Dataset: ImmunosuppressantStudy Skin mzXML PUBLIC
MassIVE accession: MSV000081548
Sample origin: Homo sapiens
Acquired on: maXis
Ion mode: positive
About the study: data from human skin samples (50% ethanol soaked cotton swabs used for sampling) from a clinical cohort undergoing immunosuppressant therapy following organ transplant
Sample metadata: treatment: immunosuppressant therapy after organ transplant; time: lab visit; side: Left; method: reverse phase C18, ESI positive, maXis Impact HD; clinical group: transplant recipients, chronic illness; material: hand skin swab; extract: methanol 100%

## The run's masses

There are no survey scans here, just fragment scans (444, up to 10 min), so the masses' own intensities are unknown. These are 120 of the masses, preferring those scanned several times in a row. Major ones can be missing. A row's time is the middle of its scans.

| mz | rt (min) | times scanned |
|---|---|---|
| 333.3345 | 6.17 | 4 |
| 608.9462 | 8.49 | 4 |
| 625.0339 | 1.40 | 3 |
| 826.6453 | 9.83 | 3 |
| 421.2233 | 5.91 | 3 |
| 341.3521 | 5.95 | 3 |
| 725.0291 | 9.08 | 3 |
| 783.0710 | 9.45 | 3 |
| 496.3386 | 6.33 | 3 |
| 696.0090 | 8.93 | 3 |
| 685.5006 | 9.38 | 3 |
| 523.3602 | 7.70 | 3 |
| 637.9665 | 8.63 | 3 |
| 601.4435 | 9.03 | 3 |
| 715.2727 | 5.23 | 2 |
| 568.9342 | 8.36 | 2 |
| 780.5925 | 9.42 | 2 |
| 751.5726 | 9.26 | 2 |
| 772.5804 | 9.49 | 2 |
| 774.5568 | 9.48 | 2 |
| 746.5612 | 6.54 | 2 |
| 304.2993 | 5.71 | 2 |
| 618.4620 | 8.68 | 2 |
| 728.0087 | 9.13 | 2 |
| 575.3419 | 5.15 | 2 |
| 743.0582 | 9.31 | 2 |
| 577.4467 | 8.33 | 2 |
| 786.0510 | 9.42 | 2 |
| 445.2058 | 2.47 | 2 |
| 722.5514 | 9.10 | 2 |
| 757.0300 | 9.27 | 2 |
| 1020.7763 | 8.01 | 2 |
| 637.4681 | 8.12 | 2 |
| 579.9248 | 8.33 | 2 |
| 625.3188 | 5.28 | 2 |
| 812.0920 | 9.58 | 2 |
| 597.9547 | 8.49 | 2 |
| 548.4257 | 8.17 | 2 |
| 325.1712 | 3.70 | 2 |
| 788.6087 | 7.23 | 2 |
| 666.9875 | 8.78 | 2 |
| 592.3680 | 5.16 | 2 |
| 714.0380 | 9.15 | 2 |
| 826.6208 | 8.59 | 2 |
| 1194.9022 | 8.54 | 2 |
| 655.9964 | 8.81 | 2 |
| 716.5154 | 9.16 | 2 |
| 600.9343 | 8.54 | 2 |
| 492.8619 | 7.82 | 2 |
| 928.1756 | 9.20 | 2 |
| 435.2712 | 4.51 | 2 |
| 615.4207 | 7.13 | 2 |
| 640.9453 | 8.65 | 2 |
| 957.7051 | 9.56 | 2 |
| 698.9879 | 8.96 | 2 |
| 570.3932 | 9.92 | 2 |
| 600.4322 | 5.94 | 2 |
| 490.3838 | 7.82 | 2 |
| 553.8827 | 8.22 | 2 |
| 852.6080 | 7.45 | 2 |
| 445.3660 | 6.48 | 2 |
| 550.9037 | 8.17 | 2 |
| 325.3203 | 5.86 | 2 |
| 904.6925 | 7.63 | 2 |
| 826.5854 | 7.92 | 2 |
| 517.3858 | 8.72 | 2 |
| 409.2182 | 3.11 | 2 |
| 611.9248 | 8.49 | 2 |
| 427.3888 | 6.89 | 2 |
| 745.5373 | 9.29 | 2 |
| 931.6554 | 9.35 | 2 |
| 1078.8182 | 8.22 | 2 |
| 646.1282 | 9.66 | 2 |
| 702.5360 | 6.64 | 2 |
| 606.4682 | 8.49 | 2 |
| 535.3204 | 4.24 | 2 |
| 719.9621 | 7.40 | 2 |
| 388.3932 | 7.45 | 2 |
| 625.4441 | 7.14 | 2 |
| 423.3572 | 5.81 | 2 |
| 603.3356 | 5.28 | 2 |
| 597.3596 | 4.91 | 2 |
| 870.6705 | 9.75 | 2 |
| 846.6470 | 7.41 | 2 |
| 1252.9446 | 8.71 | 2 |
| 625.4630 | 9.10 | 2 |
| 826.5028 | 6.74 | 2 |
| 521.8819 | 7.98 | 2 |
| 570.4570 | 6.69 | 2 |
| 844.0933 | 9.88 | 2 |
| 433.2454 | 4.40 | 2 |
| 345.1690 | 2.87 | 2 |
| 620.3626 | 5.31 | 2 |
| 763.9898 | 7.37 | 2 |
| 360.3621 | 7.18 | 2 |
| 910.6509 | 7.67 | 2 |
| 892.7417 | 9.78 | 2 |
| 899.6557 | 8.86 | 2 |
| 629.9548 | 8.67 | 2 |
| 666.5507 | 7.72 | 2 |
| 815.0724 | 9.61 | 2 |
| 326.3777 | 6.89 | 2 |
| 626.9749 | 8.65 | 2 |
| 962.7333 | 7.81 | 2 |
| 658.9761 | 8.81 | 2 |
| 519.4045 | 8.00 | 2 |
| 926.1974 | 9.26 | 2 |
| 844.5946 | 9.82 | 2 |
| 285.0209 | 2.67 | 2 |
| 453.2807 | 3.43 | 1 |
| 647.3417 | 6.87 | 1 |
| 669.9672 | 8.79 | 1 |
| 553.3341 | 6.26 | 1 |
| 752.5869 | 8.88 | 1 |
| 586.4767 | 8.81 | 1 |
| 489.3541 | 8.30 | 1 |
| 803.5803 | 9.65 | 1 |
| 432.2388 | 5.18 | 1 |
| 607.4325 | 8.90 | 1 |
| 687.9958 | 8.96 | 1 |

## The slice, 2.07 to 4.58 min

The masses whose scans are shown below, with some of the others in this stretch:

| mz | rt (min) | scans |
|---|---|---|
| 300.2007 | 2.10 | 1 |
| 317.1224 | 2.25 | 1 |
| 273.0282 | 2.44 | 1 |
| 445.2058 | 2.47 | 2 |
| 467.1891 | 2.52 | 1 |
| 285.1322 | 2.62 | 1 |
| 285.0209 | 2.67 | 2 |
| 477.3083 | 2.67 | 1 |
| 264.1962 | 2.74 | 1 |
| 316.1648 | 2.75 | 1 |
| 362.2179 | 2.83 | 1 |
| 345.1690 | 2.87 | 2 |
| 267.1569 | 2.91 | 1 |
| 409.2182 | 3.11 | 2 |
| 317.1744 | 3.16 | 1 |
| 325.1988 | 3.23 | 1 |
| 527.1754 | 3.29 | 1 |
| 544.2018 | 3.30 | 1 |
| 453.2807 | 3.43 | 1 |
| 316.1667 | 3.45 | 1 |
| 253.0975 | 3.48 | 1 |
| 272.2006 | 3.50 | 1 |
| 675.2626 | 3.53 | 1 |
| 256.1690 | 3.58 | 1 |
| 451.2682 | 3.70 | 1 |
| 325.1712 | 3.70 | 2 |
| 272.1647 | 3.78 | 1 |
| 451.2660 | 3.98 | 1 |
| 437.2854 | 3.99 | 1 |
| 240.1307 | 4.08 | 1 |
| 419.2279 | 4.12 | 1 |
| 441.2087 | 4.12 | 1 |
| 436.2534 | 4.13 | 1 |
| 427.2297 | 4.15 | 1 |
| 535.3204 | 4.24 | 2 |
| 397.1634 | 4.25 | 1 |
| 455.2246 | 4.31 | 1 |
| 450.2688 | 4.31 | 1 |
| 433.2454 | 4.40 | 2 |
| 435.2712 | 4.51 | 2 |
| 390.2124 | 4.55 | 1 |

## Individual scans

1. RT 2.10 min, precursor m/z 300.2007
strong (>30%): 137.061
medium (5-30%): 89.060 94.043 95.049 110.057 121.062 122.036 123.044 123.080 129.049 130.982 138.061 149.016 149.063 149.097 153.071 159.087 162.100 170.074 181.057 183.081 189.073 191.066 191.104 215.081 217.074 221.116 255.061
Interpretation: Small ions: 89.060 C4H9O2+.

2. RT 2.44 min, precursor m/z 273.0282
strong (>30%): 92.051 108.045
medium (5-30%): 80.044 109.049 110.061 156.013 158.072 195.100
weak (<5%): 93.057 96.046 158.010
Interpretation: Small ions: 110.061 C6H8NO+, 108.045 C6H6NO+.

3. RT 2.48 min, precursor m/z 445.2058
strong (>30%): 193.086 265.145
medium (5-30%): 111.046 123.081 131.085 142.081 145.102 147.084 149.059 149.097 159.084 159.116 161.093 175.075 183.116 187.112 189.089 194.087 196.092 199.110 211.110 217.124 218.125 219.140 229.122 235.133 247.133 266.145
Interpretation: [M+H]+ of C21H32O10; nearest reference CC(C=CC1(O)C2(C)COC1(C)CC(OC1OC(CO)C(O)C(O)C1O)C2)=CC(=O)O, or a close isomer. Belongs to Lipids and lipid-like molecules > Prenol lipids.
Peaks:
265.145 = C15H21O4+
247.133 = C15H19O3+
229.122 = C15H17O2+
217.124 = C14H17O2+
193.086 = C11H13O3+
187.112 = C13H15O+
183.116 = C14H15+
175.075 = C11H11O2+
149.097 = C10H13O+
145.102 = C11H13+
131.085 = C10H11+
123.081 = C8H11O+

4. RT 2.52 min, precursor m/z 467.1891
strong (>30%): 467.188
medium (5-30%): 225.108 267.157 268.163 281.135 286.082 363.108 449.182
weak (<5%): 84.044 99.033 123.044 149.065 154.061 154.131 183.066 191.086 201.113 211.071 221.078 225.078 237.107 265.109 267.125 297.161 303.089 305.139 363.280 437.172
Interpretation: Elutes with scan 3, and the two masses fit one molecule, C21H32O10, as [M+H]+ there and [M+Na]+ here. So this ion is probably C21H32NaO10+.

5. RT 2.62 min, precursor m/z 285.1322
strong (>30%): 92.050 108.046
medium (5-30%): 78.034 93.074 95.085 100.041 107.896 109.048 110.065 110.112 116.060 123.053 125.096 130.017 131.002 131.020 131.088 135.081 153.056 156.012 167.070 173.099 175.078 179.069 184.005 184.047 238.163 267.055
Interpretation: Small ions: 135.081 C9H11O+, 95.085 C7H11+, 92.050 C6H6N+, 78.034 C5H4N+.

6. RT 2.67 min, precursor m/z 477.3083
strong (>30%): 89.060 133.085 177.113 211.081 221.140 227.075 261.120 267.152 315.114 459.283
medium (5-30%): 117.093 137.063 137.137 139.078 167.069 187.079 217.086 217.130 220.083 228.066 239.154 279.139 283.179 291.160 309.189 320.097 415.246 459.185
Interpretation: Small ions: 89.060 C4H9O2+. Possible markers: 89.060 (polyethylene glycol unit).

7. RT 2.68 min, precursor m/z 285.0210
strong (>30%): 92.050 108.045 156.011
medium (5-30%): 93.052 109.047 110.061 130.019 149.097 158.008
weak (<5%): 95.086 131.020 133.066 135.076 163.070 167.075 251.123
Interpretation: [M+H]+ of C10H9ClN4O2S, probably Sulfachloropyridazine, Nc1ccc(S(=O)(=O)Nc2ccc(Cl)nn2)cc1. (p = 0.85). Likely class: Benzene and substituted derivatives.
Candidates for C10H9ClN4O2S [M+H]+, with the chance of each:
Sulfachloropyridazine, Nc1ccc(S(=O)(=O)Nc2ccc(Cl)nn2)cc1 0.85
Sulfaclozine, Nc1ccc(S(=O)(=O)Nc2cncc(Cl)n2)cc1 0.05
something else 0.10
Peaks:
156.011 = C6H6NO2S+ (*S(=O)(=O)c1ccc(N)cc1)
110.061 = C6H8NO+
108.045 = C6H6NO+
92.050 = C6H6N+ (*c1ccc(N)cc1)

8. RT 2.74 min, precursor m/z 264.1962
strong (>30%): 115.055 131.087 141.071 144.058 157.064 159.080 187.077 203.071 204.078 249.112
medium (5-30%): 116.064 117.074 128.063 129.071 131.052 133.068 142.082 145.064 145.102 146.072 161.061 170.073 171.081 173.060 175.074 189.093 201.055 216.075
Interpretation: Ion formula C16H26NO2+; adduct and structure open. Much of the strong signal is not assigned to this ion.

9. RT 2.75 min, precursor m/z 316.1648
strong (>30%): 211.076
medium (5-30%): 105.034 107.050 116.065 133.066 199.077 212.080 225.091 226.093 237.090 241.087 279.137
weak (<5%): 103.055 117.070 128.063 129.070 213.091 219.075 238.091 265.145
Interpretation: Likely metal adduct ion. (p = 0.58)

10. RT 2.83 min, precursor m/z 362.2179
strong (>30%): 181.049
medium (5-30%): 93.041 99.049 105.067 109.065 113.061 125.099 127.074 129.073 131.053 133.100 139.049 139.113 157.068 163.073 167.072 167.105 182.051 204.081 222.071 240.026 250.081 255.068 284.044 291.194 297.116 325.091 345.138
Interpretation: Small ions: 139.113 C9H15O+, 133.100 C10H13+, 109.065 C7H9O+.

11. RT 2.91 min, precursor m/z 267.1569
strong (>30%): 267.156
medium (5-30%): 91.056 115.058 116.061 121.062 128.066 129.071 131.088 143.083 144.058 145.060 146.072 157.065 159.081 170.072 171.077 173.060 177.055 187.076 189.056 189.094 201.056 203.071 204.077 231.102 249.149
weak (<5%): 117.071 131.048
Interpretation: Best ion formula, uncertain: C13H24NaO4+. A better scan would help confirm this.

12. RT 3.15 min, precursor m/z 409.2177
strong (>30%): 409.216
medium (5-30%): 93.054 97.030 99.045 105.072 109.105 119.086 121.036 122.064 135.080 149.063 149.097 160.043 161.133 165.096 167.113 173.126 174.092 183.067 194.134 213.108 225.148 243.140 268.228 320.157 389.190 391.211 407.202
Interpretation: Small ions: 161.133 C12H17+, 149.097 C10H13O+, 119.086 C9H11+, 93.054 C3H9O3+.

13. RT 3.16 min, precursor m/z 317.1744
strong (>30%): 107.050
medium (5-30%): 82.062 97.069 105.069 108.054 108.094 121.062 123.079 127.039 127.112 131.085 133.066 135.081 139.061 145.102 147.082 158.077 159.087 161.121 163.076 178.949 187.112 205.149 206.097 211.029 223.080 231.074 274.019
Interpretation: Likely formula C19H24O4 ([M+H]+, ion C19H25O4+).

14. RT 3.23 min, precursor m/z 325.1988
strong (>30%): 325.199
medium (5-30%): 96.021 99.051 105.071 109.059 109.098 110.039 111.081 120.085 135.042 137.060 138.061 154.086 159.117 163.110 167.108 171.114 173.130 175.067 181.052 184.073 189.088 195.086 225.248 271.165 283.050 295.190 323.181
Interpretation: Small ions: 159.117 C12H15+, 111.081 C7H11O+.

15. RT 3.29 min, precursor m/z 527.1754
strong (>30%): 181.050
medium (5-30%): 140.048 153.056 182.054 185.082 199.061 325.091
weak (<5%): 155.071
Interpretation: [M+H]+ of C24H30O13; a weak lead is COc1cc(C(=O)OCC2OC(Oc3cc(OC)c(OC)c(OC)c3)C(O)C(O)C2O)cc(OC)c1O or something close to it. (p = 0.53). Likely class: Tannins.
Candidates for C24H30O13 [M+H]+, with the chance of each:
COc1cc(C(=O)OCC2OC(Oc3cc(OC)c(OC)c(OC)c3)C(O)C(O)C2O)cc(OC)c1O 0.12
COc1cc(OC)c(OC2OC(COC(=O)c3cc(OC)c(O)c(OC)c3)C(O)C(O)C2O)c(OC)c1 (in silico) 0.04
something else 0.84
Peaks:
325.091 = C15H17O8+
199.061 = C9H11O5+
185.082 = C9H13O4+
181.050 = C9H9O4+
155.071 = C8H11O3+
153.056 = C8H9O3+

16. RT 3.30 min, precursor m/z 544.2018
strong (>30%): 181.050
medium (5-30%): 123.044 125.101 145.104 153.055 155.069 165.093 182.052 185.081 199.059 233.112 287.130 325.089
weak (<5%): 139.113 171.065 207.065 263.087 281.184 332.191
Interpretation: Comes out with scan 15, and together they fit one molecule, C24H30O13, as [M+H]+ there and [M+NH4]+ here. That would make the ion C24H34NO13+.
Candidates for C24H30O13 [M+NH4]+, with the chance of each:
COc1cc(C(=O)OCC2OC(Oc3cc(OC)c(OC)c(OC)c3)C(O)C(O)C2O)cc(OC)c1O 0.32
something else 0.68
Peaks:
263.087 = C21H11+
207.065 = C11H11O4+
199.059 = C9H11O5+
185.081 = C9H13O4+
181.050 = C9H9O4+
171.065 = C8H11O4+
153.055 = C8H9O3+
139.113 = C9H15O+
123.044 = C7H7O2+

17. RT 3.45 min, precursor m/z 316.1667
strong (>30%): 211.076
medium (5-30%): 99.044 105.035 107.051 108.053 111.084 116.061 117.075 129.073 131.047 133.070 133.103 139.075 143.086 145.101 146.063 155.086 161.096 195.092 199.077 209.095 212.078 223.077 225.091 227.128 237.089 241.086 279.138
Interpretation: Likely metal adduct ion. (p = 0.58)

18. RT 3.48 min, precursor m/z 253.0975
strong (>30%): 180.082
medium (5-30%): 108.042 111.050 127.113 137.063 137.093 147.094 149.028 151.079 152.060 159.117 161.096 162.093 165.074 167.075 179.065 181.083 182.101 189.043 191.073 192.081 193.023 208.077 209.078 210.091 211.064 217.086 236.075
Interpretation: [M+H]+ of C15H12N2O2; a weak lead is Oxcarbazepine, NC(=O)N1c2ccccc2CC(=O)c2ccccc21 or something close to it. (p = 0.56). Likely class: Benzazepines.
Candidates for C15H12N2O2 [M+H]+, with the chance of each:
Oxcarbazepine, NC(=O)N1c2ccccc2CC(=O)c2ccccc21 0.36
2-Hydroxycarbamazepine, NC(=O)N1c2ccccc2C=Cc2cc(O)ccc21 0.12
Carbamazepine-10,11-epoxide, NC(=O)N1c2ccccc2C2OC2c2ccccc21 0.11
3-Hydroxycarbamazepine, NC(=O)N1c2ccccc2C=Cc2ccc(O)cc21 0.05
something else 0.36
Peaks:
210.091 = C14H12NO+
208.077 = C14H10NO+
192.081 = C14H10N+
180.082 = C13H10N+

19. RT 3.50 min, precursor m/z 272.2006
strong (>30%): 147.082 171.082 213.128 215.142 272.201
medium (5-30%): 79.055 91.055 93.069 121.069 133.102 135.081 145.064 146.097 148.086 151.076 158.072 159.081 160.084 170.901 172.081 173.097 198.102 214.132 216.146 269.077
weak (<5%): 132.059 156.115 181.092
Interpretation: Ion formula C18H26NO+; adduct and structure open. (p = 1.00).
Peaks:
272.201 = C18H26NO+ precursor
213.128 = C15H17O+
173.097 = C12H13O+
171.082 = C12H11O+
159.081 = C11H11O+
146.097 = C10H12N+
135.081 = C9H11O+
133.102 = C10H13+
93.069 = C7H9+
91.055 = C7H7+

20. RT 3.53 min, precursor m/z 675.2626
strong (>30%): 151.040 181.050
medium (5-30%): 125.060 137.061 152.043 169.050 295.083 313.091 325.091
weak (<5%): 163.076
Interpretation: [M+H]+ of C34H42O14; a weak lead is COc1cc(CC(CO)C(CO)Cc2ccc(OC3OC(COC(=O)c4ccc(O)c(OC)c4)C(O)C(O)C3O)c(OC)c2)ccc1O or something close to it. (p = 0.55). Likely class: Lignan glycosides.
Peaks:
325.091 = C15H17O8+
313.091 = C14H17O8+
295.083 = C14H15O7+
181.050 = C9H9O4+
169.050 = C8H9O4+
163.076 = C10H11O2+
151.040 = C8H7O3+
125.060 = C7H9O2+

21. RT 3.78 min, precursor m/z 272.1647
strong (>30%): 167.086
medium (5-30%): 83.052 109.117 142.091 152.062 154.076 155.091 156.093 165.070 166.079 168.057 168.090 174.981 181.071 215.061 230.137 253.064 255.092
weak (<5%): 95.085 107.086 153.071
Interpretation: Candidate ion formulas, none certain: C17H22NO2+, score 0.35. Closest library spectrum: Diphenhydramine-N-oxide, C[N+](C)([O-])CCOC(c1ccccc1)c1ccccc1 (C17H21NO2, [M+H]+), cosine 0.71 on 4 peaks; too weak to name it.

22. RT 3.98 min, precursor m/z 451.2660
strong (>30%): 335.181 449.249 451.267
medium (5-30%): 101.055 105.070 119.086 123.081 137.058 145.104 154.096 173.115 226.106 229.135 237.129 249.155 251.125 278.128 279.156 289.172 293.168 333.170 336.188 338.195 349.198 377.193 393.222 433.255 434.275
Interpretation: Precursor loses H2O to 433.255. Small ions: 119.086 C9H11+, 105.070 C8H9+.

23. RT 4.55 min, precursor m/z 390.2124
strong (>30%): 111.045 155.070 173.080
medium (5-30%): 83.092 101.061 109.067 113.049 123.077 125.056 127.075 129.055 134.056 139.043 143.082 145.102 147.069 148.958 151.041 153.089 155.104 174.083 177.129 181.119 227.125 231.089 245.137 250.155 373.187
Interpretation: Precursor loses NH3 to 373.187. Small ions: 145.102 C11H13+, 129.055 C6H9O3+, 111.045 C6H7O2+.

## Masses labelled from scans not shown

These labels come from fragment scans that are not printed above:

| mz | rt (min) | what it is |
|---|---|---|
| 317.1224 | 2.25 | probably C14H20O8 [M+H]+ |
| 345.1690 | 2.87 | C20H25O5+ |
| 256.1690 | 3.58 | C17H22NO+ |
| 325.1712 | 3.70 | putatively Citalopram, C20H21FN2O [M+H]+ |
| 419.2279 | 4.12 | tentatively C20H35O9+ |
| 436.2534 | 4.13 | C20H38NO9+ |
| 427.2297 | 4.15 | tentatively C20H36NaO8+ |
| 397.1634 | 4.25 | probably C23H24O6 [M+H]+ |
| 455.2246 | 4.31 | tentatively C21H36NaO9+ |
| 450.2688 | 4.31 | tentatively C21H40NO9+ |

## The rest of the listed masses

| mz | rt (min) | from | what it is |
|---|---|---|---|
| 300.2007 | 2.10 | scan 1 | not assigned |
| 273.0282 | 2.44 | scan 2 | not assigned |
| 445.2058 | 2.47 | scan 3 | tentatively CC(C=CC1(O)C2(C)COC1(C)CC(OC1OC(CO)C(O)C(O)C1O)C2)=CC(=O)O or an isomer, C21H32O10 [M+H]+ |
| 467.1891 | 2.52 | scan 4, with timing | probably [M+Na]+ of the molecule that gives 445.2058 (C21H32O10) |
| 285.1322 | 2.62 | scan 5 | not assigned |
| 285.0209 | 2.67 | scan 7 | likely Sulfachloropyridazine, C10H9ClN4O2S [M+H]+, often an added standard |
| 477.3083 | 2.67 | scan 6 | not assigned |
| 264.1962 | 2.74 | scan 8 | probably C16H26NO2+ (the spectrum may be mixed) |
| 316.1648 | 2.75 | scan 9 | probably a metal adduct ion |
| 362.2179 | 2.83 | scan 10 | not assigned |
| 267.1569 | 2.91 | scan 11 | tentatively C13H24NaO4+ |
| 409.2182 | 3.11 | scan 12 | not assigned |
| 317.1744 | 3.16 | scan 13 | probably C19H24O4 [M+H]+ |
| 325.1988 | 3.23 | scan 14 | not assigned |
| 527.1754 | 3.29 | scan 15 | tentatively COc1cc(C(=O)OCC2OC(Oc3cc(OC)c(OC)c(OC)c3)C(O)C(O)C2O)cc(OC)c1O or an isomer, C24H30O13 [M+H]+ |
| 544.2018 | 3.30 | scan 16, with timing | probably [M+NH4]+ of the molecule that gives 527.1754 (C24H30O13) |
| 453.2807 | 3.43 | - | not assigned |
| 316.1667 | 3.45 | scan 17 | probably a metal adduct ion |
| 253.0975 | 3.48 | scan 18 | tentatively Oxcarbazepine or an isomer, C15H12N2O2 [M+H]+ |
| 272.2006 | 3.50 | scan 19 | C18H26NO+ |
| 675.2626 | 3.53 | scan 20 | tentatively COc1cc(CC(CO)C(CO)Cc2ccc(OC3OC(COC(=O)c4ccc(O)c(OC)c4)C(O)C(O)C3O)c(OC)c2)ccc1O or an isomer, C34H42O14 [M+H]+ |
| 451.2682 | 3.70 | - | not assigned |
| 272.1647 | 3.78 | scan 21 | not assigned |
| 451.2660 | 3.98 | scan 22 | not assigned |
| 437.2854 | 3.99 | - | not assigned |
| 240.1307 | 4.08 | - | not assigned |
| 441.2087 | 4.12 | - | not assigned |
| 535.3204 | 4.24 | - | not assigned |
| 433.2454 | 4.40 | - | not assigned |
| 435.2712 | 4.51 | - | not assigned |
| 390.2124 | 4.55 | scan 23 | not assigned |

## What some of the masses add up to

- At 2.47 min, 2 masses probably come from one molecule, tentatively CC(C=CC1(O)C2(C)COC1(C)CC(OC1OC(CO)C(O)C(O)C1O)C2)=CC(=O)O or an isomer (C21H32O10): 445.2058 [M+H]+ and 467.1891 [M+Na]+.
- At 3.29 min, 2 masses probably come from one molecule, tentatively COc1cc(C(=O)OCC2OC(Oc3cc(OC)c(OC)c(OC)c3)C(O)C(O)C2O)cc(OC)c1O or an isomer (C24H30O13): 527.1754 [M+H]+ and 544.2018 [M+NH4]+.